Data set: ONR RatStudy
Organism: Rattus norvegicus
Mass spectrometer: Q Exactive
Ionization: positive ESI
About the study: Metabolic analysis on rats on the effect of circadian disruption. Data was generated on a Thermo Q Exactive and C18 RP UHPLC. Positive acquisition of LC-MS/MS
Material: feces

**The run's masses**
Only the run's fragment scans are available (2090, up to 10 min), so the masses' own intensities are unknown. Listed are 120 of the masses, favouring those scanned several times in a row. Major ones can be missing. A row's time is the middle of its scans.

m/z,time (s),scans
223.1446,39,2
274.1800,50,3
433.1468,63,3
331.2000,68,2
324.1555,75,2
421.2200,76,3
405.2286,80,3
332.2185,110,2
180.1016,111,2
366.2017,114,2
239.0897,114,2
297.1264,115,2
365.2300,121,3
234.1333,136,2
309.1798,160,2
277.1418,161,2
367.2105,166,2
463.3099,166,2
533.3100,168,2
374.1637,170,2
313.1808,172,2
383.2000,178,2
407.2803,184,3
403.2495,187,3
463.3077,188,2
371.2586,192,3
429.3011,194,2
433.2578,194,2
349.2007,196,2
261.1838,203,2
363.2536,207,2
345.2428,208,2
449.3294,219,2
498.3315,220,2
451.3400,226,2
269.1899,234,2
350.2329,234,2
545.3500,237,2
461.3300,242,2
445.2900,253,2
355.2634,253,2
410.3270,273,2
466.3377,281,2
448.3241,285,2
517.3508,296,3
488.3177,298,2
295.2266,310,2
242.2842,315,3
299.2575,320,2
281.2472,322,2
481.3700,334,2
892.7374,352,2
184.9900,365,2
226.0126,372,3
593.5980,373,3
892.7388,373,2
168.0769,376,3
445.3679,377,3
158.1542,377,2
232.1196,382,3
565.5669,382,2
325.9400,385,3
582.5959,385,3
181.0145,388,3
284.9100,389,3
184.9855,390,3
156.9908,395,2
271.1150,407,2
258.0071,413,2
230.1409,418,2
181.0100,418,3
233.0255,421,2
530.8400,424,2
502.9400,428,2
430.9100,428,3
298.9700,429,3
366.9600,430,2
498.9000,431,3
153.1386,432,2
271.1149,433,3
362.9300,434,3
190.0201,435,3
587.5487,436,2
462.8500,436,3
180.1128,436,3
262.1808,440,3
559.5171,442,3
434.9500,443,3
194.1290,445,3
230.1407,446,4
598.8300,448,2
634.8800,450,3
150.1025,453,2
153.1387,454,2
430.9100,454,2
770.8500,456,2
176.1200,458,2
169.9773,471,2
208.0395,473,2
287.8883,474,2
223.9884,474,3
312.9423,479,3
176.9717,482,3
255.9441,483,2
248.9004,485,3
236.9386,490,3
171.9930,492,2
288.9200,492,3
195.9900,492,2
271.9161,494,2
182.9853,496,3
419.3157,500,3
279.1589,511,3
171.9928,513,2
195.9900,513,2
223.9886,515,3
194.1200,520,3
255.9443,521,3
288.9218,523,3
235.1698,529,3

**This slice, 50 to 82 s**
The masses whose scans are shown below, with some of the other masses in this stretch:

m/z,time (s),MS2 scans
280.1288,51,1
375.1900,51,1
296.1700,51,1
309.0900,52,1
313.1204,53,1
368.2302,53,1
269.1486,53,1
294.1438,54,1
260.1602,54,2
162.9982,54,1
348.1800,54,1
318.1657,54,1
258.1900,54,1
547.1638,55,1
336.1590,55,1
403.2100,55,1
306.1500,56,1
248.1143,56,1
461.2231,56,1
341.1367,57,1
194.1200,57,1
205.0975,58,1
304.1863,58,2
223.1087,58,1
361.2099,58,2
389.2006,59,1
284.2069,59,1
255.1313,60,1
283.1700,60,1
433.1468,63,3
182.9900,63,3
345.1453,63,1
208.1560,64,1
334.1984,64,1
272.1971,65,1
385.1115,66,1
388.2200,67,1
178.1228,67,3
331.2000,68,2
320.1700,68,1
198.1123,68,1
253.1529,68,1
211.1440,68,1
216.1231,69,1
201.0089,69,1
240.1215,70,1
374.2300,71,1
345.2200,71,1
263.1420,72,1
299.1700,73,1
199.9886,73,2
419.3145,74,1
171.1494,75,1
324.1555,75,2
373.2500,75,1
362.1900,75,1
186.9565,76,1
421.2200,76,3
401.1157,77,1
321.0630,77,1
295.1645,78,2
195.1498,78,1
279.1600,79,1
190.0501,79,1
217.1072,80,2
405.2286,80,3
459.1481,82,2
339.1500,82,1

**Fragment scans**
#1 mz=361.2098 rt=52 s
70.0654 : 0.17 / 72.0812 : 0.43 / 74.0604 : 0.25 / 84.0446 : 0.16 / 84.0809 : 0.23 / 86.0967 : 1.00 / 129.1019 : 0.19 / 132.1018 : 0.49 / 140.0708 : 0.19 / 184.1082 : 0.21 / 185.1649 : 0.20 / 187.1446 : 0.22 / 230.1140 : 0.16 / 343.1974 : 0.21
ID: [M+H]+ of C15H28N4O6; a weak lead is Gln-Thr-Leu, CC(C)CC(NC(=O)C(NC(=O)C(N)CCC(N)=O)C(C)O)C(=O)O or something close to it.
Annotated peaks:
343.1974 C15H27N4O5+ (loss of H2O)
230.1140 C9H16N3O4+
187.1446 C9H19N2O2+
185.1649 C10H21N2O+
184.1082 C8H14N3O2+
140.0708 C7H10NO2+
132.1018 C6H14NO2+
129.1019 C6H13N2O+
86.0967 C5H12N+
84.0809 C5H10N+
84.0446 C4H6NO+
74.0604 C3H8NO+
72.0812 C4H10N+
70.0654 C4H8N+
Ranked candidates for C15H28N4O6 [M+H]+:
Gln-Thr-Leu, CC(C)CC(NC(=O)C(NC(=O)C(N)CCC(N)=O)C(C)O)C(=O)O, p=30%
Gln-Thr-Ile, CCC(C)C(NC(=O)C(NC(=O)C(N)CCC(N)=O)C(C)O)C(=O)O, p=11%
none of these, p=59%

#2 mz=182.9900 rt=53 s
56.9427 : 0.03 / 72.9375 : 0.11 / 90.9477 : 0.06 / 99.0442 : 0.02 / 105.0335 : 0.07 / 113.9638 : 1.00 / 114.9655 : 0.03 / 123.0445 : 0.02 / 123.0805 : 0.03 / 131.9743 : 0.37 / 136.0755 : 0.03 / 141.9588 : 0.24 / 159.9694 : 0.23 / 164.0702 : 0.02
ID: Likely inorganic or metal-containing ion.

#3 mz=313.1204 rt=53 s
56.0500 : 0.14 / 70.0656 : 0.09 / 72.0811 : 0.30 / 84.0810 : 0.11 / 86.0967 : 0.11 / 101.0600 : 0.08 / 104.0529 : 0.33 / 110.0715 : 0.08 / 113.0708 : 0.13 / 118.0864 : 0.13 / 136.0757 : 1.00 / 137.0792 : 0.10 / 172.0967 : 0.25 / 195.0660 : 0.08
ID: [M+H]+ of C14H20N2O4S; a weak lead is Methionyl-tyrosine, CSCCC(N)C(=O)NC(Cc1ccc(O)cc1)C(=O)O or something close to it. Likely class: Carboxylic acids and derivatives.
Annotated peaks:
195.0660 C10H11O4+
172.0967 C8H14NO3+
136.0757 C8H10NO+
118.0864 C5H12NO2+
113.0708 C5H9N2O+
104.0529 C4H10NS+
101.0600 C5H9O2+
86.0967 C5H12N+
84.0810 C5H10N+
72.0811 C4H10N+
70.0656 C4H8N+
56.0500 C3H6N+

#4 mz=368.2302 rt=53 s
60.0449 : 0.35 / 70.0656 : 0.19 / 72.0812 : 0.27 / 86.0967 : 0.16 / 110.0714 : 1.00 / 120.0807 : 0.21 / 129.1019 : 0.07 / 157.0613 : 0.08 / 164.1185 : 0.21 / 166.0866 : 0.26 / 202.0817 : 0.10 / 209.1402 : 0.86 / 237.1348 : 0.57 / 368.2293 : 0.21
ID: Ion C17H30N5O4+, likely [M+H]+ of C17H29N5O4; structure open.
Annotated peaks:
368.2293 precursor
237.1348 C11H17N4O2+
209.1402 C10H17N4O+
202.0817 C7H12N3O4+
166.0866 C9H12NO2+
164.1185 C9H14N3+
157.0613 C6H9N2O3+
129.1019 C6H13N2O+
120.0807 C8H10N+
110.0714 C5H8N3+
86.0967 C5H12N+
72.0812 C4H10N+
70.0656 C4H8N+
60.0449 C2H6NO+
Ranked candidates for C17H29N5O4 [M+H]+:
CC(C)CC(NC(=O)C(NC(=O)C(N)Cc1cnc[nH]1)C(C)C)C(=O)O, p=6%
CCC(C)C(NC(=O)C(NC(=O)C(N)Cc1cnc[nH]1)C(C)C)C(=O)O, p=5%
none of these, p=89%

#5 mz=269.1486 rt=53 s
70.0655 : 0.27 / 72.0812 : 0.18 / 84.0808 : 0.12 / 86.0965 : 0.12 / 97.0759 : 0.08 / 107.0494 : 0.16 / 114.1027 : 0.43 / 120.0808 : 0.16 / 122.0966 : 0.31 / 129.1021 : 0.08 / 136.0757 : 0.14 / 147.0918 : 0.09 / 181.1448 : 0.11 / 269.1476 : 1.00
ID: Ion formula probably C11H22N2NaO4+. Another ion of the same compound would help confirm this.
Annotated peaks:
269.1476 precursor
147.0918 C9H11N2+
136.0757 C8H10NO+
129.1021 C6H13N2O+
122.0966 C8H12N+
120.0808 C8H10N+
107.0494 C7H7O+
97.0759 C5H9N2+
86.0965 C5H12N+
84.0808 C5H10N+
72.0812 C4H10N+
70.0655 C4H8N+

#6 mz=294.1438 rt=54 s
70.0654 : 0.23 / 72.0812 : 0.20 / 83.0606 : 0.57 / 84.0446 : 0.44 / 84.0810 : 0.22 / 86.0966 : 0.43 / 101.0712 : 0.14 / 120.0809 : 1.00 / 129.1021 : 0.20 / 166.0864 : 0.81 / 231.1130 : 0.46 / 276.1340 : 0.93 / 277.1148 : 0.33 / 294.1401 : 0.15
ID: [M+H]+ of C14H19N3O4; a weak lead is Gln-Phe, NC(=O)CCC(N)C(=O)NC(Cc1ccccc1)C(=O)O or something close to it. Likely class: Carboxylic acids and derivatives.
Annotated peaks:
276.1340 C14H18N3O3+ (loss of H2O)
231.1130 C13H15N2O2+ (loss of CH5NO2)
166.0864 C9H12NO2+
129.1021 C6H13N2O+
120.0809 C8H10N+
101.0712 C4H9N2O+
86.0966 C5H12N+
84.0810 C5H10N+
84.0446 C4H6NO+
83.0606 C4H7N2+
72.0812 C4H10N+
70.0654 C4H8N+

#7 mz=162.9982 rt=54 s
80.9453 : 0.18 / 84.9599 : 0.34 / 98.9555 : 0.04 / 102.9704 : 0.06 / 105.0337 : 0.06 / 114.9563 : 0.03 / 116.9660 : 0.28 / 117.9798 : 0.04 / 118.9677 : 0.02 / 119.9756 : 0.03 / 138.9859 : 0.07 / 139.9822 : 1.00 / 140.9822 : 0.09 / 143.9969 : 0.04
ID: Likely inorganic or metal-containing ion.

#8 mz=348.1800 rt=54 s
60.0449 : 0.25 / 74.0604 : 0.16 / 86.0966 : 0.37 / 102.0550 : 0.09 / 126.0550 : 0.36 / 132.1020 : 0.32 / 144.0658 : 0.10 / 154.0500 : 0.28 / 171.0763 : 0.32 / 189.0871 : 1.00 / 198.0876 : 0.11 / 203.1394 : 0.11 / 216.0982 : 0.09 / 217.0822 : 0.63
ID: Low-mass fragments fit 171.0763 C7H11N2O3+, 144.0658 C6H10NO3+, 102.0550 C4H8NO2+, 86.0966 C5H12N+, 74.0604 C3H8NO+, 60.0449 C2H6NO+. No confident formula. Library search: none.

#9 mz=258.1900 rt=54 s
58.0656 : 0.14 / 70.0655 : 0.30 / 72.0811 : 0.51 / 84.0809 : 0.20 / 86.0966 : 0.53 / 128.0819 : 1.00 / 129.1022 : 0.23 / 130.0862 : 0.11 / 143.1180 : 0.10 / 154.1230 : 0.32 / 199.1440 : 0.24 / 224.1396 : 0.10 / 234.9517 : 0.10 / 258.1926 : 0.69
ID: Ion formula probably C11H24N5O2+.
Annotated peaks:
258.1926 precursor
199.1440 C10H19N2O2+ (loss of CH5N3)
154.1230 C9H16NO+
143.1180 C7H15N2O+
130.0862 C6H12NO2+
129.1022 C6H13N2O+
128.0819 C5H10N3O+
86.0966 C5H12N+
84.0809 C5H10N+
72.0811 C4H10N+
70.0655 C4H8N+
58.0656 C3H8N+

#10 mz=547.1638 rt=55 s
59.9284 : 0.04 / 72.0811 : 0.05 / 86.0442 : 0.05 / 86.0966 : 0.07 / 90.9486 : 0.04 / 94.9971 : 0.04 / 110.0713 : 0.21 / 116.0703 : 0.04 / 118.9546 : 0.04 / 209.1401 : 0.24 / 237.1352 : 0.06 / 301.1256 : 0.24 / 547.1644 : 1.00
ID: Low-mass fragments fit 116.0703 C5H10NO2+, 86.0966 C5H12N+, 72.0811 C4H10N+. No confident formula. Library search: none.

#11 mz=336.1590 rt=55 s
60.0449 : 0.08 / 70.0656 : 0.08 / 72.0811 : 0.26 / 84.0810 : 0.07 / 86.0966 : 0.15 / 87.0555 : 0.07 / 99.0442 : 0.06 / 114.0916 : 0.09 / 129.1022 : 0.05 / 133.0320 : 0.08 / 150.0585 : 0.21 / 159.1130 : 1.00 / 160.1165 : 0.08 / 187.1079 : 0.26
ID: [M+H]+ of C13H25N3O5S; a weak lead is Ser-Val-Met, CSCCC(NC(=O)C(NC(=O)C(N)CO)C(C)C)C(=O)O or something close to it. Likely class: Carboxylic acids and derivatives.
Annotated peaks:
187.1079 C8H15N2O3+
159.1130 C7H15N2O2+
150.0585 C5H12NO2S+
133.0320 C5H9O2S+
129.1022 C6H13N2O+
114.0916 C6H12NO+
99.0442 C5H7O2+
87.0555 C3H7N2O+
86.0966 C5H12N+
84.0810 C5H10N+
72.0811 C4H10N+
70.0656 C4H8N+
60.0449 C2H6NO+

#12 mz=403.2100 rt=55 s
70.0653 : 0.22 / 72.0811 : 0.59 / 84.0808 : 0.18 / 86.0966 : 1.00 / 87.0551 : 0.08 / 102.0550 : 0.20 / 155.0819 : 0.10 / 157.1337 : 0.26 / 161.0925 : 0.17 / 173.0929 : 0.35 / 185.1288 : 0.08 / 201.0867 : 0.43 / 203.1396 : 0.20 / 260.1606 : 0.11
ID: Low-mass fragments fit 102.0550 C4H8NO2+, 87.0551 C3H7N2O+, 86.0966 C5H12N+, 84.0808 C5H10N+, 72.0811 C4H10N+, 70.0653 C4H8N+. No confident formula. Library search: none.

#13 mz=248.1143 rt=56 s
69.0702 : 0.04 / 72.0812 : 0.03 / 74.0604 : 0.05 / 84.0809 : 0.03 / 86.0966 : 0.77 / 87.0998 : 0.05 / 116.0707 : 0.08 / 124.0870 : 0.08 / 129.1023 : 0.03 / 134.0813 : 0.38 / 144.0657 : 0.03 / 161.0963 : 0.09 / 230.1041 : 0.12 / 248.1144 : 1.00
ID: Ion C11H14N5O2+, likely [M+H]+ of C11H13N5O2; structure open.

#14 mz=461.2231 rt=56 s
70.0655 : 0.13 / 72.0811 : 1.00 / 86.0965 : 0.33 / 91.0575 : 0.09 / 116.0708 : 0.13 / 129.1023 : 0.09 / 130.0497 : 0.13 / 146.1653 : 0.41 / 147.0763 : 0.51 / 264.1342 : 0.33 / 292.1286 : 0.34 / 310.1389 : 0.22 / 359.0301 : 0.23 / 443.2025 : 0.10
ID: Low-mass fragments fit 147.0763 C5H11N2O3+, 146.1653 C7H20N3+, 130.0497 C5H8NO3+, 116.0708 C5H10NO2+, 86.0965 C5H12N+, 72.0811 C4H10N+, 70.0655 C4H8N+. No confident formula. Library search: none.

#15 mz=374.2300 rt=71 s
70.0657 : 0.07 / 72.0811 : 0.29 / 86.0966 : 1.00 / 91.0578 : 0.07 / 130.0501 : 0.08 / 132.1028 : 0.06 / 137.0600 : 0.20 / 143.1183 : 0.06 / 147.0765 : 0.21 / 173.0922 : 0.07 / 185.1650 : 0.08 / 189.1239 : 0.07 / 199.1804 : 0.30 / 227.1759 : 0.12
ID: Ion C17H32N3O6+, likely [M+H]+ of C17H31N3O6; structure open.
Annotated peaks:
227.1759 C12H23N2O2+
199.1804 C11H23N2O+
189.1239 C8H17N2O3+
185.1650 C10H21N2O+
173.0922 C7H13N2O3+
147.0765 C5H11N2O3+
143.1183 C7H15N2O+
137.0600 C8H9O2+
132.1028 C6H14NO2+
130.0501 C5H8NO3+
86.0966 C5H12N+
72.0811 C4H10N+
70.0657 C4H8N+
Ranked candidates for C17H31N3O6 [M+H]+:
Ile-Ile-Glu, CCC(C)C(N)C(=O)NC(C(=O)NC(CCC(=O)O)C(=O)O)C(C)CC, p=15%
Leu-Leu-Glu, CC(C)CC(N)C(=O)NC(CC(C)C)C(=O)NC(CCC(=O)O)C(=O)O, p=10%
Ile-Leu-Glu, CCC(C)C(N)C(=O)NC(CC(C)C)C(=O)NC(CCC(=O)O)C(=O)O, p=7%
Leu-Ile-Glu, CCC(C)C(NC(=O)C(N)CC(C)C)C(=O)NC(CCC(=O)O)C(=O)O, p=5%
none of these, p=63%

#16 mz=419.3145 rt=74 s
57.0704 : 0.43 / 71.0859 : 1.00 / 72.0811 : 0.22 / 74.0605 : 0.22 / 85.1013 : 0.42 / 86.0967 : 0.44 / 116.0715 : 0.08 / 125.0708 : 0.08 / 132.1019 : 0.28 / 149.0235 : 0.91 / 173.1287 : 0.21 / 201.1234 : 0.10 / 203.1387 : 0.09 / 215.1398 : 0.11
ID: Low-mass fragments fit 116.0715 C5H10NO2+, 86.0967 C5H12N+, 85.1013 C6H13+, 74.0605 C3H8NO+, 72.0811 C4H10N+, 71.0859 C5H11+, 57.0704 C4H9+. No confident formula. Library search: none.

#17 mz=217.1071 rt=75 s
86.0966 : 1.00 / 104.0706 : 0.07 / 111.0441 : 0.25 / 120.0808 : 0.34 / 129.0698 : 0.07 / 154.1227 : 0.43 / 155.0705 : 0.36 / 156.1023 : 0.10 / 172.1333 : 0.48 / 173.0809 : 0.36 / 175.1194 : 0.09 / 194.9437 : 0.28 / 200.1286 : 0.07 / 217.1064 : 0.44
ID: Low-mass fragments fit 120.0808 C8H10N+, 86.0966 C5H12N+. No confident formula. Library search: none.

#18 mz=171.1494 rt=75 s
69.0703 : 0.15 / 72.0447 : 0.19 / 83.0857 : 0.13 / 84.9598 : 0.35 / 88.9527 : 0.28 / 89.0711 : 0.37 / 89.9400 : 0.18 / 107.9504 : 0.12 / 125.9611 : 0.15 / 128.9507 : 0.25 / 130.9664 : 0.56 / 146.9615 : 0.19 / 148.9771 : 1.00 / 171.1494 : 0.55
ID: Ion formula probably C9H19N2O+. Some main peaks are unassigned, so the spectrum may be mixed.

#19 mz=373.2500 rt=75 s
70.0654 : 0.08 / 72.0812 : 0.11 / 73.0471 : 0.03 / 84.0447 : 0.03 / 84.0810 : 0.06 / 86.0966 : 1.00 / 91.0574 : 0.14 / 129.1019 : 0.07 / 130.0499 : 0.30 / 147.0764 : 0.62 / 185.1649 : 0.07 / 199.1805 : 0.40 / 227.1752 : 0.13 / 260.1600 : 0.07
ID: Low-mass fragments fit 130.0499 C5H8NO3+, 86.0966 C5H12N+, 84.0810 C5H10N+, 72.0812 C4H10N+, 70.0654 C4H8N+. Candidate ion formulas, none certain: C22H33N2O3+ 0.12. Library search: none.

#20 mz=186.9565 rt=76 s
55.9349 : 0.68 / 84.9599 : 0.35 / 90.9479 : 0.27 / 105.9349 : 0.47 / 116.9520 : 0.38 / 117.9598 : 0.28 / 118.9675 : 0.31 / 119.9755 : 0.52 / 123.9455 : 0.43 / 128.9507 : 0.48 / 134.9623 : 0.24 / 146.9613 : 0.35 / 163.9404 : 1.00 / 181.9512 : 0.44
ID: Likely inorganic or metal-containing ion.

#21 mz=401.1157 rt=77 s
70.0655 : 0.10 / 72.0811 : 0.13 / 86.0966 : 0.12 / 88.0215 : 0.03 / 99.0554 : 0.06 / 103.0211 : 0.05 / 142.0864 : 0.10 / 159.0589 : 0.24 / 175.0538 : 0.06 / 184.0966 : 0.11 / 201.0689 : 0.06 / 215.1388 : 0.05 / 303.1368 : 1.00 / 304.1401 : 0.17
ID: [M+H]+ of C13H25N2O8PS; best candidate, uncertain: S-acetylphosphopantotheine, CC(=O)SCCNC(=O)CCNC(=O)C(O)C(C)(C)COP(=O)(O)O. Likely class: Carboxylic acids and derivatives.
Annotated peaks:
303.1368 C13H23N2O4S+ (loss of H3PO4)
215.1388 C10H19N2O3+
184.0966 C9H14NO3+
175.0538 C6H11N2O2S+
159.0589 C6H11N2OS+
142.0864 C7H12NO2+
103.0211 C4H7OS+
99.0554 C4H7N2O+
86.0966 C5H12N+
72.0811 C4H10N+
70.0655 C4H8N+
Ranked candidates for C13H25N2O8PS [M+H]+:
S-acetylphosphopantotheine, CC(=O)SCCNC(=O)CCNC(=O)C(O)C(C)(C)COP(=O)(O)O, p=66%
none of these, p=34%

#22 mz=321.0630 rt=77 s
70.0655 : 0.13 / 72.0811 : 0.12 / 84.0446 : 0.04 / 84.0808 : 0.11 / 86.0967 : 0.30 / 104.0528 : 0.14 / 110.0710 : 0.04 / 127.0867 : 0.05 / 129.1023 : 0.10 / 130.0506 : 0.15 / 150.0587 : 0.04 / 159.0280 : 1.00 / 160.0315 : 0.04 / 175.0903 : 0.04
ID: [M+Na]+ of C11H14N4O4S; a weak lead is 5'-Methylthioinosine, CSCC1OC(n2cnc3c(=O)[nH]cnc32)C(O)C1O or something close to it.
Annotated peaks:
159.0280 C5H4N4NaO+
150.0587 C5H12NO2S+
130.0506 C5H8NO3+
127.0867 C6H11N2O+
110.0710 C5H8N3+
104.0528 C4H10NS+
86.0967 C5H12N+
84.0808 C5H10N+
72.0811 C4H10N+
70.0655 C4H8N+
Ranked candidates for C11H14N4O4S [M+Na]+:
5'-Methylthioinosine, CSCC1OC(n2cnc3c(=O)[nH]cnc32)C(O)C1O, p=24%
CC1(n2cnc3c(=O)[nH]cnc32)OC(CO)C(O)C1S, p=6%
none of these, p=70%

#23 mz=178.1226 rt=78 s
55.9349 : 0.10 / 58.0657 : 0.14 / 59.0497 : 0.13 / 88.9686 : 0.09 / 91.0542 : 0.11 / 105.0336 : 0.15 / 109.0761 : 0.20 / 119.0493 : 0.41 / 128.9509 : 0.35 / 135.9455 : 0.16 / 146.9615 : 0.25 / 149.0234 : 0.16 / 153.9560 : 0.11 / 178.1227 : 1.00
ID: [M]+ of C11H16NO; best candidate, uncertain: trimethyl(phenacyl)azanium, C[N+](C)(C)CC(=O)c1ccccc1.

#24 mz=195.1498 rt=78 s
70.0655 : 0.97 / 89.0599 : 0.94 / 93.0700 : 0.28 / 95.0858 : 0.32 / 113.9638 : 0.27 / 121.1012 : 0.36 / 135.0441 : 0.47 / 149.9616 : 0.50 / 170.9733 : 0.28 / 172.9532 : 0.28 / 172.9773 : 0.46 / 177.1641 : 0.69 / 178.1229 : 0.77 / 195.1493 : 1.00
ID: Composition C11H19N2O+; not identified further. A better scan would help confirm this.

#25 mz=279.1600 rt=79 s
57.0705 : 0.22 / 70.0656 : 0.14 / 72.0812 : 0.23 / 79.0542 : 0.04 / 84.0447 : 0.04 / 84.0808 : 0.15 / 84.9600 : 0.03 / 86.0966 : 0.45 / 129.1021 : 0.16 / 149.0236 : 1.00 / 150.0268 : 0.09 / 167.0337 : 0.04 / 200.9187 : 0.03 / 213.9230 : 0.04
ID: Low-mass fragments fit 86.0966 C5H12N+, 84.0808 C5H10N+, 72.0812 C4H10N+, 70.0656 C4H8N+, 57.0705 C4H9+. No confident formula. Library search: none.

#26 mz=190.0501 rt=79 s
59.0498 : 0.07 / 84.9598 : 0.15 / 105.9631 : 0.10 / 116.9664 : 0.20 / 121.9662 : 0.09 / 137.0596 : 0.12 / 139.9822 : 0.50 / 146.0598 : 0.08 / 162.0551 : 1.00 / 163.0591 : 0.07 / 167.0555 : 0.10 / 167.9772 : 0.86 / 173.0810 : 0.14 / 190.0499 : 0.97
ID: [M+H]+ of C10H7NO3, probably Kynurenic acid, O=C(O)c1cc(=O)c2ccccc2[nH]1. Some main peaks are unassigned, so the spectrum may be mixed.

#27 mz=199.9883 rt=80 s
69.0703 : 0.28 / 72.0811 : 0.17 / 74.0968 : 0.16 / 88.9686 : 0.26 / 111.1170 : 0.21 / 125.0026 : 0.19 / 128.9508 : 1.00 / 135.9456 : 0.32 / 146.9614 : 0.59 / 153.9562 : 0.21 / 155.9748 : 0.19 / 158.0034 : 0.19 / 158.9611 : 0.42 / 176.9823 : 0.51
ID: Likely inorganic or metal-containing ion.

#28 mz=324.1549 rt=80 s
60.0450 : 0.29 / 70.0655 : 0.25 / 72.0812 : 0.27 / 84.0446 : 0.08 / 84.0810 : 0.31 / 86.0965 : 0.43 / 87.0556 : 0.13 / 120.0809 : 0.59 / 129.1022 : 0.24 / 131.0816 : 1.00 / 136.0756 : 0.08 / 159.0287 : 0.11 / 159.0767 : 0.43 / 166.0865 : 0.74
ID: [M+H]+ of C15H21N3O5; a weak lead is Ser-Ala-Phe, CC(NC(=O)C(N)CO)C(=O)NC(Cc1ccccc1)C(=O)O or something close to it. Likely class: Polypeptides.
Annotated peaks:
166.0865 C9H12NO2+
159.0767 C6H11N2O3+
159.0287 C6H7O5+
136.0756 C8H10NO+
131.0816 C5H11N2O2+
129.1022 C6H13N2O+
120.0809 C8H10N+
87.0556 C3H7N2O+
86.0965 C5H12N+
84.0810 C5H10N+
84.0446 C4H6NO+
72.0812 C4H10N+
70.0655 C4H8N+
60.0450 C2H6NO+

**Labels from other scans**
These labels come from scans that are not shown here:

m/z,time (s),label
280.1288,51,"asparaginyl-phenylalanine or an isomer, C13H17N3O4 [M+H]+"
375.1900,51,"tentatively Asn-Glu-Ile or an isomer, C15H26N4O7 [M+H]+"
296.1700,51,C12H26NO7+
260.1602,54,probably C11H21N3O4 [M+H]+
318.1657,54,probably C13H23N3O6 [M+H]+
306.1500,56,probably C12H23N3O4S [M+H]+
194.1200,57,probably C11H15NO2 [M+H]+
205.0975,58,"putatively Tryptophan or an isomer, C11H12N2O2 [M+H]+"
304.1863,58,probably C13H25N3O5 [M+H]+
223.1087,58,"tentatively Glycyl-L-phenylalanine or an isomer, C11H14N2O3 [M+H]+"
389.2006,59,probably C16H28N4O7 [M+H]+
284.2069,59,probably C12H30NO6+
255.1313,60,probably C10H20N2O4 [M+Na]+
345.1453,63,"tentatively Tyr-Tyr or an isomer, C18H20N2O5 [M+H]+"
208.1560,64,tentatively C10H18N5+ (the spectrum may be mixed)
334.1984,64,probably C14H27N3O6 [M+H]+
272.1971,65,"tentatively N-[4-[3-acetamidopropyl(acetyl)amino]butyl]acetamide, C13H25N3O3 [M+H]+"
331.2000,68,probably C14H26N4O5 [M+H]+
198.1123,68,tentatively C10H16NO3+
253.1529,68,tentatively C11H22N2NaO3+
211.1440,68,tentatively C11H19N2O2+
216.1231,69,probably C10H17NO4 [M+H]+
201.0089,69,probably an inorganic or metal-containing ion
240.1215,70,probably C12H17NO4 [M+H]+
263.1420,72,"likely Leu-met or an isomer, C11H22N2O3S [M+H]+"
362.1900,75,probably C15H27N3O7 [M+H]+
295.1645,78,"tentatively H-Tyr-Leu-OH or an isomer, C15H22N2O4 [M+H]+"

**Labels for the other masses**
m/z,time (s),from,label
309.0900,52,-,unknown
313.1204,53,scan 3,"tentatively Methionyl-tyrosine or an isomer, C14H20N2O4S [M+H]+"
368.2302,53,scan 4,probably C17H29N5O4 [M+H]+
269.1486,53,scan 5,tentatively C11H22N2NaO4+
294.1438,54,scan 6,"tentatively Gln-Phe or an isomer, C14H19N3O4 [M+H]+"
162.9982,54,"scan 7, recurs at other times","probably an inorganic or metal-containing ion (perhaps background, or a peak's tail)"
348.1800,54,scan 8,unknown
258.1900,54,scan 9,tentatively C11H24N5O2+
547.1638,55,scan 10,unknown
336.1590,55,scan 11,"tentatively Ser-Val-Met or an isomer, C13H25N3O5S [M+H]+"
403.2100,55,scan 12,unknown
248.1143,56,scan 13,probably C11H13N5O2 [M+H]+
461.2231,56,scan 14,unknown
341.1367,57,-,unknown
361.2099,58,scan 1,"tentatively Gln-Thr-Leu or an isomer, C15H28N4O6 [M+H]+"
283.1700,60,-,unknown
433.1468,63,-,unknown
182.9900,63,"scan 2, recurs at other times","probably an inorganic or metal-containing ion (perhaps background, or a peak's tail)"
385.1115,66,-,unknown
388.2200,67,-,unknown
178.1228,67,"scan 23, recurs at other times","tentatively trimethyl(phenacyl)azanium, C11H16NO [M]+ (perhaps background, or a peak's tail)"
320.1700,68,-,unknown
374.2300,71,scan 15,probably C17H31N3O6 [M+H]+
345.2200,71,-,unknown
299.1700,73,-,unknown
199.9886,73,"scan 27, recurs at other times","probably an inorganic or metal-containing ion (perhaps background, or a peak's tail)"
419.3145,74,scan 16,unknown
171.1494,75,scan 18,tentatively C9H19N2O+ (the spectrum may be mixed)
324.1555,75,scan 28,"tentatively Ser-Ala-Phe or an isomer, C15H21N3O5 [M+H]+"
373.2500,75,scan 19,unknown
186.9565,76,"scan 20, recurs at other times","probably an inorganic or metal-containing ion (perhaps background, or a peak's tail)"
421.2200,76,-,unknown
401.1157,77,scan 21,"tentatively S-acetylphosphopantotheine, C13H25N2O8PS [M+H]+"
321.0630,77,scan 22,"tentatively 5'-Methylthioinosine or an isomer, C11H14N4O4S [M+Na]+"
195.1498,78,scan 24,probably C11H19N2O+
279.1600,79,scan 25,unknown
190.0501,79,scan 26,"likely Kynurenic acid, C10H7NO3 [M+H]+ (the spectrum may be mixed)"
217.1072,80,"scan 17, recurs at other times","unknown (perhaps background, or a peak's tail)"
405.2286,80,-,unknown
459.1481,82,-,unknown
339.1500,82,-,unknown